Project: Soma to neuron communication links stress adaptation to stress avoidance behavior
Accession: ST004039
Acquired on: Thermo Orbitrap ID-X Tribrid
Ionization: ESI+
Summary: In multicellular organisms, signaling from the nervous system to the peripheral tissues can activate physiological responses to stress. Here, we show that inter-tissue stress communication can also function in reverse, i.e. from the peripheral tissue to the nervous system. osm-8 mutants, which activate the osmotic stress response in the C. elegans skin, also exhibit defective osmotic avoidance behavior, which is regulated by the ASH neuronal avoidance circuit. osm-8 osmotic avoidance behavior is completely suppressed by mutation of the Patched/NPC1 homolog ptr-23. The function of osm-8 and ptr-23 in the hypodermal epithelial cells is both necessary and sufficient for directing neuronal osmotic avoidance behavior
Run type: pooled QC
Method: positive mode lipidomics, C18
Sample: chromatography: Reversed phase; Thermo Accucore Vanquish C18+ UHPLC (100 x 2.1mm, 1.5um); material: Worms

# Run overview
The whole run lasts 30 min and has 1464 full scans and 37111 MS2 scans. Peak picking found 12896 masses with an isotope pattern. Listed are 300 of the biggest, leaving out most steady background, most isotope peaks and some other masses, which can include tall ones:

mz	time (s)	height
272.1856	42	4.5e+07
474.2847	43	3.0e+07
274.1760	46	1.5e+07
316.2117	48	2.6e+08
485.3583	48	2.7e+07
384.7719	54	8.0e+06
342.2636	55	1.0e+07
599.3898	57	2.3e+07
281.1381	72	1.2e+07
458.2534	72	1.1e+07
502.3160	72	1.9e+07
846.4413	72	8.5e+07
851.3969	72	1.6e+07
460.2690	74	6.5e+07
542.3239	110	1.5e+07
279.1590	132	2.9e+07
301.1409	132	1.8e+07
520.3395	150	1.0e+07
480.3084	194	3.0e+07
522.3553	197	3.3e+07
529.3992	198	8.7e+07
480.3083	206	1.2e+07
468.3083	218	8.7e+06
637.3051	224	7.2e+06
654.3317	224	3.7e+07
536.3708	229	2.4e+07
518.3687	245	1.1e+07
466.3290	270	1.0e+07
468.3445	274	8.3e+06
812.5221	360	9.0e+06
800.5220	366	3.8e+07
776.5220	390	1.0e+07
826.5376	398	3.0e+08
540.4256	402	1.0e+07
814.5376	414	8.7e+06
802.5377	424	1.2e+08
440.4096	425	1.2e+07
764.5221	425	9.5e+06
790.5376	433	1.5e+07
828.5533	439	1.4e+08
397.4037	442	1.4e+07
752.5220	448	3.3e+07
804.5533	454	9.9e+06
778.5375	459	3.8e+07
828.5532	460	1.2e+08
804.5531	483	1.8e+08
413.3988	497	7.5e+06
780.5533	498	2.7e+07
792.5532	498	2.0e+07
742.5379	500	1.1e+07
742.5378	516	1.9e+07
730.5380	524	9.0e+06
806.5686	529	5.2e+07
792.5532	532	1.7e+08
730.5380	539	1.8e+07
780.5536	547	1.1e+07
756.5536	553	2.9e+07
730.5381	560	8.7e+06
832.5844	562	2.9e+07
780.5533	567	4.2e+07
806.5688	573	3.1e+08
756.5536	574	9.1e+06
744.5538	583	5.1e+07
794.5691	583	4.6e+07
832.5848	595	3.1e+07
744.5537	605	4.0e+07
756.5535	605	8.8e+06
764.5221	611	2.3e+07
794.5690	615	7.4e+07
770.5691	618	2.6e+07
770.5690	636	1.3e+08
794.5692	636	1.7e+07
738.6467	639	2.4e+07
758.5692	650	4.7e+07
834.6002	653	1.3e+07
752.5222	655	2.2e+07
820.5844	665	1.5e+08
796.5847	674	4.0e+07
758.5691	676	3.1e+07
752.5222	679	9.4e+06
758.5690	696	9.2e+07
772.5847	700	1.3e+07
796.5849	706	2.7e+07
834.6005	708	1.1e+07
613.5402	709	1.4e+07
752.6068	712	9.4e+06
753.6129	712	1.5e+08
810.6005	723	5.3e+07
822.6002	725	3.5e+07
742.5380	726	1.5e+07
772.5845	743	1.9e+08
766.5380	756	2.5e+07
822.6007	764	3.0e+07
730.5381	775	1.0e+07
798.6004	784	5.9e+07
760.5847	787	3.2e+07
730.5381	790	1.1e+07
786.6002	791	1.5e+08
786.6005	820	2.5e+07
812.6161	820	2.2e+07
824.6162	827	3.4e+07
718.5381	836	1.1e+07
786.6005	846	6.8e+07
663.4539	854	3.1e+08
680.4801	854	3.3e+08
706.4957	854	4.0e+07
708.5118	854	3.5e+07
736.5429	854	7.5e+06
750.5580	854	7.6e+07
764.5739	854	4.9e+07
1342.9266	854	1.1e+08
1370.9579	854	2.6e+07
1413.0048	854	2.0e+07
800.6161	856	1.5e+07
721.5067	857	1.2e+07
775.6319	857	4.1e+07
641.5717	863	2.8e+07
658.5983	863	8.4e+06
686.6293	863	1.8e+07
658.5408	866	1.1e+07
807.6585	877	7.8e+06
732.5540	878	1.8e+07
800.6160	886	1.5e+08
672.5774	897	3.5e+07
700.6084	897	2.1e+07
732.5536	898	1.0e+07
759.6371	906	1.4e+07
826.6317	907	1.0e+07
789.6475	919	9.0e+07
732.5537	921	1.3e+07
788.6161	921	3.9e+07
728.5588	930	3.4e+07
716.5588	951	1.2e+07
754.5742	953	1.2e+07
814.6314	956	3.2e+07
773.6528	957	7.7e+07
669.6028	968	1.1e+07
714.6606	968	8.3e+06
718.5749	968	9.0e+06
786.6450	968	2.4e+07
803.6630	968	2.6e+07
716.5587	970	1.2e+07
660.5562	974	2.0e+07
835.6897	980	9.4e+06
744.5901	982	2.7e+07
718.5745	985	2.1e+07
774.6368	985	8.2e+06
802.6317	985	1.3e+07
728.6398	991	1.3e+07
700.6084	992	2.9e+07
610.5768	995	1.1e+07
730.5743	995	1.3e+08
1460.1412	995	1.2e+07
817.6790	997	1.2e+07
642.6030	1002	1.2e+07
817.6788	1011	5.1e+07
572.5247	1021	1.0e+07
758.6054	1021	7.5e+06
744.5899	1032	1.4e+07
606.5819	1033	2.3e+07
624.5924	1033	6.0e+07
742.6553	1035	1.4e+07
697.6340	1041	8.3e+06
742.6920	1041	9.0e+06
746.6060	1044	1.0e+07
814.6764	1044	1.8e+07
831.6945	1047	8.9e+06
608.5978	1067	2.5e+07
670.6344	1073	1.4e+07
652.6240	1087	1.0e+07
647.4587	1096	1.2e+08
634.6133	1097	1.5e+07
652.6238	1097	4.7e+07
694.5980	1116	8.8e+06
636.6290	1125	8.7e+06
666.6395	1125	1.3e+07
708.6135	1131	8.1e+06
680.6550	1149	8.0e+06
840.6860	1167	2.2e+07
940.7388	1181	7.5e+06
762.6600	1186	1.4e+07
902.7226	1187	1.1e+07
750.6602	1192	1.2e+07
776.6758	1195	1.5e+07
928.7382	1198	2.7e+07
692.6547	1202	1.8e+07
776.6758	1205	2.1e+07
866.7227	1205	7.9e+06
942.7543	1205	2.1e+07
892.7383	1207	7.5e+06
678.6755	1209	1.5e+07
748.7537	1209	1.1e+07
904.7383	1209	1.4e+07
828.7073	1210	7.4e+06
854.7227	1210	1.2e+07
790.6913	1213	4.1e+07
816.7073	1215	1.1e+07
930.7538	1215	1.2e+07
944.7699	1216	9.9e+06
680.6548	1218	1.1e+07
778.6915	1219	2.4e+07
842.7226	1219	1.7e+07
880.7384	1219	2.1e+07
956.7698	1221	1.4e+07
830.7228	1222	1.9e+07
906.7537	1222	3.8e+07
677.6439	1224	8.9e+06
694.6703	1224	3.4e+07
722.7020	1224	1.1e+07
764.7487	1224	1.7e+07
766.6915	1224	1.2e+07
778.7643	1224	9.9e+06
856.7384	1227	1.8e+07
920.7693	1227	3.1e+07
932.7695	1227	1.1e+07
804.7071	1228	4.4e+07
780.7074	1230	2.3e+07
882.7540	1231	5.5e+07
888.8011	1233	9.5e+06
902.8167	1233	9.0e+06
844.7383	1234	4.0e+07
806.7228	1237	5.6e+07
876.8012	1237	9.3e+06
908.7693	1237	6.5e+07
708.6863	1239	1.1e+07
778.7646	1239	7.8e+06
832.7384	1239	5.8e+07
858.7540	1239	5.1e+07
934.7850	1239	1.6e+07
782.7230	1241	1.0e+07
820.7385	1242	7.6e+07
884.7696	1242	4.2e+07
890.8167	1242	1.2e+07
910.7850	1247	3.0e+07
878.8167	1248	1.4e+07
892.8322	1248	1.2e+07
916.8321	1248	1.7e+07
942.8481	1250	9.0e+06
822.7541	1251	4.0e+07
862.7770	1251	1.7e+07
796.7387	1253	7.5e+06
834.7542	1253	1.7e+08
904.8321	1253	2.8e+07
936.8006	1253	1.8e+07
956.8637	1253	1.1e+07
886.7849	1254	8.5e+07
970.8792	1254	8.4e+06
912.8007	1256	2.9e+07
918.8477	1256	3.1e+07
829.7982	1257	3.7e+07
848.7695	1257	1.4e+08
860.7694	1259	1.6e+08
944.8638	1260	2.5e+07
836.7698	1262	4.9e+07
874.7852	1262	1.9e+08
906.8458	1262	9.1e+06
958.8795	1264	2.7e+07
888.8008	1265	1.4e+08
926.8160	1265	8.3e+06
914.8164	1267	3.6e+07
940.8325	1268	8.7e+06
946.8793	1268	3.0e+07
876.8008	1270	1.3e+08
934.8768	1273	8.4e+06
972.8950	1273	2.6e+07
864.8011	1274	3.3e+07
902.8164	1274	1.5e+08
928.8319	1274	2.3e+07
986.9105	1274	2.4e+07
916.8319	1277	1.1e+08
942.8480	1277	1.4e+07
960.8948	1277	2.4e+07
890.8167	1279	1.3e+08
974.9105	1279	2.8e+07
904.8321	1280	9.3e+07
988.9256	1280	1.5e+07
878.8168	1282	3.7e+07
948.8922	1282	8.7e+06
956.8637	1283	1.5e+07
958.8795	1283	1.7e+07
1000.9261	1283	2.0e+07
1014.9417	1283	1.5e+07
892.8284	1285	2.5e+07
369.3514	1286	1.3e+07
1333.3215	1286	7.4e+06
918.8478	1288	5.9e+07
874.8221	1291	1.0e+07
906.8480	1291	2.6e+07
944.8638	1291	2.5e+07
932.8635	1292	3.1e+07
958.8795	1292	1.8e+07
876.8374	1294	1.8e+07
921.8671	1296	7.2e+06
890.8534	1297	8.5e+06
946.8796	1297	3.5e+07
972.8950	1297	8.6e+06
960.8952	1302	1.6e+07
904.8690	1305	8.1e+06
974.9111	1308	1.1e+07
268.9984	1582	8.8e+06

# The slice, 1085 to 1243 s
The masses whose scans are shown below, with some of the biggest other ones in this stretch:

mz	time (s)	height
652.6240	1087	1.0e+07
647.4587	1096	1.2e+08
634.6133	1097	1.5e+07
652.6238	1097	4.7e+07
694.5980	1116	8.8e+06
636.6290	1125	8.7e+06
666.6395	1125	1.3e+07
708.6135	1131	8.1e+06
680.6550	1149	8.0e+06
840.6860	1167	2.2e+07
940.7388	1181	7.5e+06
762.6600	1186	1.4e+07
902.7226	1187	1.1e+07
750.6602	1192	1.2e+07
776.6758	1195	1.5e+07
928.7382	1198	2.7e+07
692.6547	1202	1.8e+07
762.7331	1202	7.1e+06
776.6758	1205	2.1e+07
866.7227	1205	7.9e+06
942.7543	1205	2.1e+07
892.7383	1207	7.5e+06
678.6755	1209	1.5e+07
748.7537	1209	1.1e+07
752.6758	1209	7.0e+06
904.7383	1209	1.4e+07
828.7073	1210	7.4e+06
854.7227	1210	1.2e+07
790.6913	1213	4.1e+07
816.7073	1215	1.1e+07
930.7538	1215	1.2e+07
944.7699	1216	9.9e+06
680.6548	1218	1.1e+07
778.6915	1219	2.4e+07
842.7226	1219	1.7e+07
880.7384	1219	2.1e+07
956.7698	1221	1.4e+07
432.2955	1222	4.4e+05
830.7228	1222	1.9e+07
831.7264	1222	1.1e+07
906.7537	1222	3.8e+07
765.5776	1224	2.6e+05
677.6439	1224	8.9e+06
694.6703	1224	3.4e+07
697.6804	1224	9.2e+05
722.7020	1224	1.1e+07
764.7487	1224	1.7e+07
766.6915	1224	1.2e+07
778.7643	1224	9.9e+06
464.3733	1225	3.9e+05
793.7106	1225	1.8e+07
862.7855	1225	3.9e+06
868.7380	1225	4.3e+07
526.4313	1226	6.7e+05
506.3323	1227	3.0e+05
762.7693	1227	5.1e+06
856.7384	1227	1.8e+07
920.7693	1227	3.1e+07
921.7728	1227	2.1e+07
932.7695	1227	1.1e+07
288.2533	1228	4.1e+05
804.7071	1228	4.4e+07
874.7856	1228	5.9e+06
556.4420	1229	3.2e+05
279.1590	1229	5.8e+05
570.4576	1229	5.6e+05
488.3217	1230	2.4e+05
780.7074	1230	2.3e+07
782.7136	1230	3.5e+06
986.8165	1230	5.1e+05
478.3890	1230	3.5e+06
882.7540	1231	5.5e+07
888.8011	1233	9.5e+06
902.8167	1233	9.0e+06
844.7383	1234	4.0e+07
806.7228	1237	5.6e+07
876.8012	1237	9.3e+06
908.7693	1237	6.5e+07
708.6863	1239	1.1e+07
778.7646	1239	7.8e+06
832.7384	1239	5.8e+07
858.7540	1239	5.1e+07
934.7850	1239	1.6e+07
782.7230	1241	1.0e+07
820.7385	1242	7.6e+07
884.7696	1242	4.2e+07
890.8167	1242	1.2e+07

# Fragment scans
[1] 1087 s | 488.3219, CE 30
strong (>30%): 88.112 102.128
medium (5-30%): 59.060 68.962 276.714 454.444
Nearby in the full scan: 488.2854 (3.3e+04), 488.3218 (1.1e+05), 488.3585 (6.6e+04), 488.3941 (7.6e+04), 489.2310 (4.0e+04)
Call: Low-mass fragments fit 102.128 C6H16N+, 88.112 C5H14N+, 59.060 C2H7N2+. The spectrum may be mixed.

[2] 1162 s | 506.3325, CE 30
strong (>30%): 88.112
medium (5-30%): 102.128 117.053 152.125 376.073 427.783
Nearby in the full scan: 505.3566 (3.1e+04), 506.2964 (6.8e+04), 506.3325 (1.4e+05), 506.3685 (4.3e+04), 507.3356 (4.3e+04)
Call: Low-mass fragments fit 102.128 C6H16N+, 88.112 C5H14N+.

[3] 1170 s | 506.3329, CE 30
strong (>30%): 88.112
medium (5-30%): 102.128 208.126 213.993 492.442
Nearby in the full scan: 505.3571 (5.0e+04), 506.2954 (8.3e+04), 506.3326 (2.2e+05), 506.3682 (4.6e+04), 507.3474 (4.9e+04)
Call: Low-mass fragments fit 102.128 C6H16N+, 88.112 C5H14N+.

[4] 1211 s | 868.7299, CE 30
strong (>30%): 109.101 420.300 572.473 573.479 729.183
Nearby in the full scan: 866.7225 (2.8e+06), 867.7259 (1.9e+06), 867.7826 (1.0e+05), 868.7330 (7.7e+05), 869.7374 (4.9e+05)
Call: Best ion formula, uncertain: C55H96NO6+. What was isolated is the M+2 isotope of that ion.

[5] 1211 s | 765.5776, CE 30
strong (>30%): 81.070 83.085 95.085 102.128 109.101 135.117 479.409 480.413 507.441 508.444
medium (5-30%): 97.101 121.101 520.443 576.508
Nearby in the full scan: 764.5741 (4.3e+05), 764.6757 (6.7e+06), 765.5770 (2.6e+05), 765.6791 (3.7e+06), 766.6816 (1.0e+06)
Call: Low-mass fragments fit 135.117 C10H15+, 121.101 C9H13+, 109.101 C8H13+, 102.128 C6H16N+, 97.101 C7H13+, 95.085 C7H11+, 83.085 C6H11+, 81.070 C6H9+. The spectrum may be mixed.

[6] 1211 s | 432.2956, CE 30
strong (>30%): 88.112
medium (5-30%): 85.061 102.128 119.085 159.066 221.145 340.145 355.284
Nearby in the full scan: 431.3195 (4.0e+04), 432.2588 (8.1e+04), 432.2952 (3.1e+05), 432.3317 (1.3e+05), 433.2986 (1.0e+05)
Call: Best ion formula, uncertain: C22H42NO7+. (p = 0.72).
Fragment ions: 355.284: C21H39O4+ (loss of CH3NO3); 159.066: C7H11O4+; 119.085: C9H11+; 102.128: C6H16N+; 88.112: C5H14N+
Ranked candidates for C22H38O7 [M+NH4]+: Ascorbyl palmitate, CCCCCCCCCCCCCCCC(=O)OCC(O)C1OC(=O)C(O)=C1O (0.14); not listed (0.86)

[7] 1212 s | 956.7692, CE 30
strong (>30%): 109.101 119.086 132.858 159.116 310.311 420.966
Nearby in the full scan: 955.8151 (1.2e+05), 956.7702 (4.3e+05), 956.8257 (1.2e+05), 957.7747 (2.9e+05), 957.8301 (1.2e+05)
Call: Composition C62H102NO6+; not identified further. A better scan would help confirm this.

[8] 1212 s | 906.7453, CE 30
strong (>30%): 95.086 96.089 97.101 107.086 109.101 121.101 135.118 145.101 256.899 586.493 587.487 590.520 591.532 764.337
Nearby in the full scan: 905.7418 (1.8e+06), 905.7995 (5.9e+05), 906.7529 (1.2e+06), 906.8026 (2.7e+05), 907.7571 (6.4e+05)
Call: Best ion formula, uncertain: C58H98NO6+.

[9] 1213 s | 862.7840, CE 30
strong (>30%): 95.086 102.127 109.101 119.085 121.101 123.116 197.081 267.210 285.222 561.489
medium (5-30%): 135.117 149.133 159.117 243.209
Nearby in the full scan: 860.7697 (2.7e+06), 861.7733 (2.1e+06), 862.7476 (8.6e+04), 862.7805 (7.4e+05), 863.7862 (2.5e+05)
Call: Best ion formula, uncertain: C54H104NO6+. A better scan would help confirm this. (p = 0.81).
Fragment ions: 285.222: C20H29O+; 267.210: C20H27+; 197.081: C10H13O4+; 159.117: C12H15+; 149.133: C11H17+; 135.117: C10H15+; 123.116: C9H15+; 121.101: C9H13+; 119.085: C9H11+; 109.101: C8H13+; 95.086: C7H11+

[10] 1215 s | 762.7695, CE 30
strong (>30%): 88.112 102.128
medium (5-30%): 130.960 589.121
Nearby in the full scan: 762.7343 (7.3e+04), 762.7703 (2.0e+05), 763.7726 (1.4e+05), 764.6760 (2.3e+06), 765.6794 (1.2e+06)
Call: Best ion formula, uncertain: C50H100NO3+. A better scan would help confirm this. (p = 0.83).
Fragment ions: 102.128: C6H16N+; 88.112: C5H14N+

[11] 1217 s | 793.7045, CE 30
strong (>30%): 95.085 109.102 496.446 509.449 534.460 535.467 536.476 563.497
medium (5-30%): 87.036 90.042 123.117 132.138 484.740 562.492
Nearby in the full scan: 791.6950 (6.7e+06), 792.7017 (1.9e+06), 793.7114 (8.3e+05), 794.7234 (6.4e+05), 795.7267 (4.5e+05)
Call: Best ion formula, uncertain: C48H93N2O6+. This ion alone may not settle the call. (p = 0.56).
Fragment ions: 563.497: C31H67N2O6+; 535.467: C29H63N2O6+; 132.138: C7H18NO+; 123.117: C9H15+; 109.102: C8H13+; 95.085: C7H11+

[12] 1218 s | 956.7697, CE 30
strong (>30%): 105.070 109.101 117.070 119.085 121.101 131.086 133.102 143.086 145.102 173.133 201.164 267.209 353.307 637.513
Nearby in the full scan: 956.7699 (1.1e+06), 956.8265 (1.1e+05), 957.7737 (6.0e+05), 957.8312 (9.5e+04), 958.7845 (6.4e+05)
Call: Composition C62H102NO6+; not identified further. (p = 1.00).
Fragment ions: 353.307: C25H39N+•; 267.209: C20H27+; 201.164: C15H21+; 173.133: C13H17+; 145.102: C11H13+; 143.086: C11H11+; 133.102: C10H13+; 131.086: C10H11+; 121.101: C9H13+; 119.085: C9H11+; 117.070: C9H9+; 109.101: C8H13+; 105.070: C8H9+

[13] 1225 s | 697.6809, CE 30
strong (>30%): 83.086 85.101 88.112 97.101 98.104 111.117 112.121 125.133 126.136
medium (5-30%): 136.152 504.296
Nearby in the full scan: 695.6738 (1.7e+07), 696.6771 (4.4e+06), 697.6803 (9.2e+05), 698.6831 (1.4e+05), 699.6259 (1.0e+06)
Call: Composition C43H89N2O4+; not identified further. This ion alone may not settle the call. (p = 0.96).
Fragment ions: 111.117: C8H15+; 97.101: C7H13+; 88.112: C5H14N+; 85.101: C6H13+; 83.086: C6H11+

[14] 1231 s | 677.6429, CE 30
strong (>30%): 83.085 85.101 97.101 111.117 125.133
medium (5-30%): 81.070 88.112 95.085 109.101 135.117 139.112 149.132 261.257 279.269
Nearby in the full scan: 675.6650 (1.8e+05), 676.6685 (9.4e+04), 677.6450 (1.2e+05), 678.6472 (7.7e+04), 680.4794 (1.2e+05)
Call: Best ion formula, uncertain: C44H85O4+. (p = 0.72).
Fragment ions: 261.257: C19H33+; 149.132: C11H17+; 139.112: C9H15O+; 135.117: C10H15+; 125.133: C9H17+; 111.117: C8H15+; 109.101: C8H13+; 97.101: C7H13+; 95.085: C7H11+; 85.101: C6H13+; 83.085: C6H11+; 81.070: C6H9+

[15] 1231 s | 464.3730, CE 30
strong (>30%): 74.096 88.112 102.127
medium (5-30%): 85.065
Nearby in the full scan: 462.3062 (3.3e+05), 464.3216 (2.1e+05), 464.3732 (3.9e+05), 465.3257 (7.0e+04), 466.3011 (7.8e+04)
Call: Composition C28H50NO4+; not identified further. (p = 0.98).
Fragment ions: 102.127: C6H16N+; 88.112: C5H14N+; 85.065: C5H9O+; 74.096: C4H12N+

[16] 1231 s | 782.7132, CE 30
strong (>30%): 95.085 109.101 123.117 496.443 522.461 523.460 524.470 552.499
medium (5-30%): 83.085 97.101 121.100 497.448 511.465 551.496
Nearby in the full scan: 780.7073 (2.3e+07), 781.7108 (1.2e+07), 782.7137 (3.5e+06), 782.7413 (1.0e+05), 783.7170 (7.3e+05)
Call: Best ion formula, uncertain: C48H94NO6+. What was isolated is the M+2 isotope of that ion. (p = 0.62)

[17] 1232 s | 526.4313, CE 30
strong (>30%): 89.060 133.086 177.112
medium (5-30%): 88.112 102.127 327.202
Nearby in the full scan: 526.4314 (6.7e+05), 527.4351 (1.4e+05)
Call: Composition C27H60NO8+; not identified further. (p = 0.99). Likely class: Organooxygen compounds.
Fragment ions: 327.202: C14H31O8+ (loss of C13H29N)

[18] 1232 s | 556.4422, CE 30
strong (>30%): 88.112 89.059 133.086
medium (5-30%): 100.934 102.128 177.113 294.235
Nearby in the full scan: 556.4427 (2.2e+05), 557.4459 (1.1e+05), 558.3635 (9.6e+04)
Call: Composition C28H62NO9+; not identified further. (p = 1.00).
Fragment ions: 294.235: C22H30+•; 177.113: C8H17O4+; 133.086: C6H13O3+; 89.059: C4H9O2+

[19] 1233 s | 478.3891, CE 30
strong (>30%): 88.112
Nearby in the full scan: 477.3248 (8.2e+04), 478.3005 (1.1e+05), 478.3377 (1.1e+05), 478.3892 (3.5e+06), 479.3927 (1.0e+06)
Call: Composition C29H52NO4+; not identified further. (p = 0.97).
Fragment ions: 88.112: C5H14N+

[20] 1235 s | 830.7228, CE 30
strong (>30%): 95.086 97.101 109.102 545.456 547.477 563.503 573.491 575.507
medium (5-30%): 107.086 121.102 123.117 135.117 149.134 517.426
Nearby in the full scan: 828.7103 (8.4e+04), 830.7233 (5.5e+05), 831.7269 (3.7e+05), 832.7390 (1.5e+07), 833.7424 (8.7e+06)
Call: Level 3: TG 49:4 | C52H92O6 | [M+NH4]+.
Fragment ions: 563.503: C36H67O4+; 545.456: C35H61O4+; 135.117: C10H15+; 123.117: C9H15+; 121.102: C9H13+; 109.102: C8H13+; 107.086: C8H11+; 97.101: C7H13+; 95.086: C7H11+

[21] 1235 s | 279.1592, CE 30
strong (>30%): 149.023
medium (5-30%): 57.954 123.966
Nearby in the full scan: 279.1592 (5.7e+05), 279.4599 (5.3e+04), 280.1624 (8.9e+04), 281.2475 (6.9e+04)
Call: Composition C16H23O4+; not identified further. (p = 0.92). Likely class: Benzene and substituted derivatives.
Fragment ions: 149.023: C8H5O3+ (loss of C8H18O)
Ranked candidates for C16H22O4 [M+H]+: Dibutyl phthalate, CCCCOC(=O)c1ccccc1C(=O)OCCCC (0.26); Diisobutyl phthalate, CC(C)COC(=O)c1ccccc1C(=O)OCC(C)C (0.05); Octyl hydrogen phthalate, CCCCCCCCOC(=O)c1ccccc1C(=O)O (0.04); not listed (0.65)

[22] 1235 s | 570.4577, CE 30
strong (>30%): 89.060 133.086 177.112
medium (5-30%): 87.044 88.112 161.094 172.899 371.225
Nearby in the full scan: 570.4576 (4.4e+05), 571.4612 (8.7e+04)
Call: Likely formula C29H60O9 ([M+NH4]+, ion C29H64NO9+). (p = 0.94). Likely class: Organooxygen compounds.
Fragment ions: 177.112: C8H17O4+; 133.086: C6H13O3+; 89.060: C4H9O2+; 87.044: C4H7O2+
Ranked candidates for C29H60O9 [M+NH4]+: CCCCCCCCCCCC(C)OCCOCCOCCOCCOCCOCCOCCOCCO (0.26); CCCCCCCCCCCCCOCCOCCOCCOCCOCCOCCOCCOCCO (0.14); CCCCCCCCCCC(CC)OCCOCCOCCOCCOCCOCCOCCOCCO (in silico) (0.04); CCCCCCC(CCCCCC)OCCOCCOCCOCCOCCOCCOCCOCCO (in silico) (0.03); not listed (0.53)

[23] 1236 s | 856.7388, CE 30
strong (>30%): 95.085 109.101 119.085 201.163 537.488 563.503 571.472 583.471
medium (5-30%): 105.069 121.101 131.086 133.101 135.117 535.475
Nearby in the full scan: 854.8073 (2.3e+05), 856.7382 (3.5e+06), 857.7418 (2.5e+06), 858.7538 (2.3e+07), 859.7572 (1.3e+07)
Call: Composition C54H98NO6+; not identified further. (p = 0.99).
Fragment ions: 583.471: C38H63O4+; 571.472: C37H63O4+; 563.503: C36H67O4+; 537.488: C34H65O4+; 535.475: C37H61NO+•; 201.163: C15H21+; 135.117: C10H15+; 133.101: C10H13+; 131.086: C10H11+; 121.101: C9H13+; 119.085: C9H11+; 109.101: C8H13+; 105.069: C8H9+; 95.085: C7H11+

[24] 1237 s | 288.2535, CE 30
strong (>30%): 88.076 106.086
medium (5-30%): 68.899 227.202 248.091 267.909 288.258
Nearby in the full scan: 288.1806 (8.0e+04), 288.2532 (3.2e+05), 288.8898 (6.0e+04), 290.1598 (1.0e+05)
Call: [M+H]+ of C16H33NO3: Lauryl diethanolamide, CCCCCCCCCCCC(=O)N(CCO)CCO, or an isomer much like it. (p = 0.98).
Fragment ions: 106.086: C4H12NO2+ (loss of C12H22O); 88.076: C4H10NO+
Ranked candidates for C16H33NO3 [M+H]+: Lauryl diethanolamide, CCCCCCCCCCCC(=O)N(CCO)CCO (0.16); not listed (0.84)

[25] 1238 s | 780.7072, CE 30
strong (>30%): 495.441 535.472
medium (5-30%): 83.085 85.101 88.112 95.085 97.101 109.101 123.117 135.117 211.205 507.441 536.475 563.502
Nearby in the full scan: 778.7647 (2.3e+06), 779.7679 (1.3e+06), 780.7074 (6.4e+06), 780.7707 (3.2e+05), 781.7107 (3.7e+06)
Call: Composition C48H94NO6+; not identified further. (p = 1.00).
Fragment ions: 563.502: C36H67O4+; 535.472: C34H63O4+; 507.441: C32H59O4+; 495.441: C31H59O4+; 211.205: C14H27O+; 135.117: C10H15+; 123.117: C9H15+; 109.101: C8H13+; 97.101: C7H13+; 95.085: C7H11+; 85.101: C6H13+; 83.085: C6H11+

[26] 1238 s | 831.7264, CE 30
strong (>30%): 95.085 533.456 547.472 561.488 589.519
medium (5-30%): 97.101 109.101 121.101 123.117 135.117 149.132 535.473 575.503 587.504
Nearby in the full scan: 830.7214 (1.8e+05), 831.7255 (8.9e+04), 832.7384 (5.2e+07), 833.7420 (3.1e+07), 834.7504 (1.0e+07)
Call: Best ion formula, uncertain: C52H96NO6+.

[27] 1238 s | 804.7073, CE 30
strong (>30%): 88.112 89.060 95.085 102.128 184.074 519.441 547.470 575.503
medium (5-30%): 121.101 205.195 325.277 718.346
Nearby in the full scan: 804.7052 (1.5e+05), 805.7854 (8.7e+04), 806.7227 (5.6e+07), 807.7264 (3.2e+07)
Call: Formula only (level 4): ion C50H94NO6+; adduct uncertain.
Fragment ions: 575.503: C37H67O4+; 547.470: C35H63O4+; 519.441: C33H59O4+; 325.277: C23H35N+•; 205.195: C15H25+; 121.101: C9H13+; 102.128: C6H16N+; 95.085: C7H11+; 88.112: C5H14N+

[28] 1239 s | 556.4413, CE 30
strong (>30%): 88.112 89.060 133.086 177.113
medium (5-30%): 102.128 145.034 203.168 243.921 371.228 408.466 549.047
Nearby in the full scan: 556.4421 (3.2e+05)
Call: Composition C28H62NO9+; not identified further. (p = 1.00).
Fragment ions: 371.228: C16H35O9+ (loss of C12H27N); 133.086: C6H13O3+; 89.060: C4H9O2+

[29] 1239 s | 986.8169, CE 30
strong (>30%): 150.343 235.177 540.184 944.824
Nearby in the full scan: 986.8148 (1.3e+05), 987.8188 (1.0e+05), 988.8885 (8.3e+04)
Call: Best ion formula, uncertain: C64H108NO6+. A better scan would help confirm this.

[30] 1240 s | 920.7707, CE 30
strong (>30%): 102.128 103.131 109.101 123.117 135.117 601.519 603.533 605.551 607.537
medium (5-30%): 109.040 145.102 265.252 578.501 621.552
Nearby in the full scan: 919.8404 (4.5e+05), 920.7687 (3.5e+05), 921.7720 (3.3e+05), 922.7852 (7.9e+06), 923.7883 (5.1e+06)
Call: Best ion formula, uncertain: C59H102NO6+. (p = 0.79).
Fragment ions: 605.551: C42H71NO+•; 603.533: C39H71O4+; 601.519: C39H69O4+; 265.252: C18H33O+; 135.117: C10H15+; 123.117: C9H15+; 109.101: C8H13+

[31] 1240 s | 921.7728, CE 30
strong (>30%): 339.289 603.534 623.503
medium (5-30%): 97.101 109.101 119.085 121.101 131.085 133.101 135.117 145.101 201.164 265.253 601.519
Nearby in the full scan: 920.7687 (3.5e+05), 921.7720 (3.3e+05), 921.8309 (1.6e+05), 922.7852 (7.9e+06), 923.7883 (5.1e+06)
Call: Best ion formula, uncertain: C59H102NO6+.

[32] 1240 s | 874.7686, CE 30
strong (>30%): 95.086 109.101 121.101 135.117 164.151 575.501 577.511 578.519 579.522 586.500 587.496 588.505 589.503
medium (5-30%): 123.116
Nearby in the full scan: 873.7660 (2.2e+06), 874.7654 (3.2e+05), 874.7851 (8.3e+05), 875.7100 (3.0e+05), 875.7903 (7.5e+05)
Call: Low-mass fragments fit 135.117 C10H15+, 123.116 C9H15+, 109.101 C8H13+, 95.086 C7H11+. The spectrum may be mixed.

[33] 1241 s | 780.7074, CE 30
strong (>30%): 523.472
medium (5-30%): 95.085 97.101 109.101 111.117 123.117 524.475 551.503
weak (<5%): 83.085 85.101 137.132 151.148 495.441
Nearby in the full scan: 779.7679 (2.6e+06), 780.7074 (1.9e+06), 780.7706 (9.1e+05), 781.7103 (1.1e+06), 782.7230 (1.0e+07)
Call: Best ion formula, uncertain: C48H94NO6+.
Fragment ions: 551.503: C35H67O4+; 523.472: C33H63O4+; 495.441: C31H59O4+; 123.117: C9H15+; 111.117: C8H15+; 109.101: C8H13+; 97.101: C7H13+; 95.085: C7H11+; 83.085: C6H11+

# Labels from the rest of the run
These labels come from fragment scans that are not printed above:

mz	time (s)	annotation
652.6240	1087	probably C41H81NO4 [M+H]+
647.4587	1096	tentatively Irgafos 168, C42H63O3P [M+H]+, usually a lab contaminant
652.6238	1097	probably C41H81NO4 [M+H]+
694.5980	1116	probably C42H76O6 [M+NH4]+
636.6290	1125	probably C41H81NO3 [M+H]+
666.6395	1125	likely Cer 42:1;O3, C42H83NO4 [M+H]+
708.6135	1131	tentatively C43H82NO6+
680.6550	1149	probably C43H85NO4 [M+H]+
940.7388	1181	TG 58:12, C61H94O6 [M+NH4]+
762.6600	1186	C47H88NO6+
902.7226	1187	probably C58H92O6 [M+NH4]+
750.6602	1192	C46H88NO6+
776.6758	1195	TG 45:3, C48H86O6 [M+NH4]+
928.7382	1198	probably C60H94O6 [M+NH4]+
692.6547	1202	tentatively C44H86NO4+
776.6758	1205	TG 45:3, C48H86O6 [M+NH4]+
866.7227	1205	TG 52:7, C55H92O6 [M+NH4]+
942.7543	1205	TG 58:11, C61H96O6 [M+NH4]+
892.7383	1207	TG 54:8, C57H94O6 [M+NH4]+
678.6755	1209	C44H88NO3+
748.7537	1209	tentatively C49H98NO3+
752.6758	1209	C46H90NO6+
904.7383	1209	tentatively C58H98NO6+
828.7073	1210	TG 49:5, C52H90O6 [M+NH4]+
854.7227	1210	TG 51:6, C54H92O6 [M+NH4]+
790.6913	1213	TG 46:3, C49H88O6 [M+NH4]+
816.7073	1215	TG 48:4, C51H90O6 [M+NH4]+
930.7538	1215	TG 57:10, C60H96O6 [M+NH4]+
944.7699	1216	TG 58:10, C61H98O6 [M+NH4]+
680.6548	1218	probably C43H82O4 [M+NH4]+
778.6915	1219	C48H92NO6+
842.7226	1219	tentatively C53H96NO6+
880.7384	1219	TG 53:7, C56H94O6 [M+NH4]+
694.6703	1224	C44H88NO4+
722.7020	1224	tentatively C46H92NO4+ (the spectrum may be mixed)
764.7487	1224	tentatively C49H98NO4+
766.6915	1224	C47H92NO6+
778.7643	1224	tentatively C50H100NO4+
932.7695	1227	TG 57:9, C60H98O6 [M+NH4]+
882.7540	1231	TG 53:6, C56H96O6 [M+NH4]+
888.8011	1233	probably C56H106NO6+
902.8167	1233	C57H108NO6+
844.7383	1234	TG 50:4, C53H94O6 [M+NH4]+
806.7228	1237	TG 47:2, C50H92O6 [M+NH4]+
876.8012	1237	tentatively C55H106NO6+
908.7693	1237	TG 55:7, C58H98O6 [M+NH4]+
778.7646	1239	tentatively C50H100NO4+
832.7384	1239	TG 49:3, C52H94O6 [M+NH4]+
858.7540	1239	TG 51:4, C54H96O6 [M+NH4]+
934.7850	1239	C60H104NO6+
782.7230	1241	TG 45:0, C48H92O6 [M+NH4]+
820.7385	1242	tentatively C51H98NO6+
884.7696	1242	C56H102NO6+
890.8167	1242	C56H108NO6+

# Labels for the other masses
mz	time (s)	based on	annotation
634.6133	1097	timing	probably [M+H-H2O]+ of the molecule that gives 652.6238 (C41H81NO4)
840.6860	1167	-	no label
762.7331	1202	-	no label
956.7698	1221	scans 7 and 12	probably C62H102NO6+
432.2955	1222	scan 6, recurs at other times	tentatively C22H42NO7+ (perhaps background, or a peak's tail)
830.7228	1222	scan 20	TG 49:4, C52H92O6 [M+NH4]+
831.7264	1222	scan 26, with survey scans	probably an isotope peak of 830.7228
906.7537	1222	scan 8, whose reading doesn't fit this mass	no label
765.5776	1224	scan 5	no label
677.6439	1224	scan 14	tentatively C44H85O4+
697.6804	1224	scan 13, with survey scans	probably an isotope peak of 694.6703, and not the ion that its scan alone suggests
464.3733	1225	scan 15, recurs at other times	C28H50NO4+ (perhaps background, or a peak's tail)
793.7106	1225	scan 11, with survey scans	probably an isotope peak of 792.7071, and not the ion that its scan alone suggests
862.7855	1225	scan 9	tentatively C54H104NO6+
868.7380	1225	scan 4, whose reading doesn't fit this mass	no label
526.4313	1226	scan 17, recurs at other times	C27H60NO8+ (perhaps background, or a peak's tail)
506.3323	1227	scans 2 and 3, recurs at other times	no label (perhaps background, or a peak's tail)
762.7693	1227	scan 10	tentatively C50H100NO3+
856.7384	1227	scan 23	C54H98NO6+
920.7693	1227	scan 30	tentatively C59H102NO6+
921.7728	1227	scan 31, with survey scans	probably an isotope peak of 920.7693
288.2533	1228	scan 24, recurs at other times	Lauryl diethanolamide or an isomer, C16H33NO3 [M+H]+, usually a lab contaminant (perhaps background, or a peak's tail)
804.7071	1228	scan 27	C50H94NO6+
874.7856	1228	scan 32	no label
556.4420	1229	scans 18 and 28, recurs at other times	C28H62NO9+ (perhaps background, or a peak's tail)
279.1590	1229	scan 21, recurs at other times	C16H23O4+ (perhaps background, or a peak's tail)
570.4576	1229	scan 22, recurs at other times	probably C29H60O9 [M+NH4]+ (perhaps background, or a peak's tail)
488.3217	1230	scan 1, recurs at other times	no label (perhaps background, or a peak's tail)
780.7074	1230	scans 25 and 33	C48H94NO6+
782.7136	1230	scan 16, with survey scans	probably an isotope peak of 780.7074
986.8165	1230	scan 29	tentatively C64H108NO6+
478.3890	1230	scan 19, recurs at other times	C29H52NO4+ (perhaps background, or a peak's tail)
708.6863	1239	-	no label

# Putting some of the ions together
- At 1097 s, 2 masses probably come from one molecule, C41H81NO4: 652.6238 [M+H]+ and 634.6133 [M+H-H2O]+.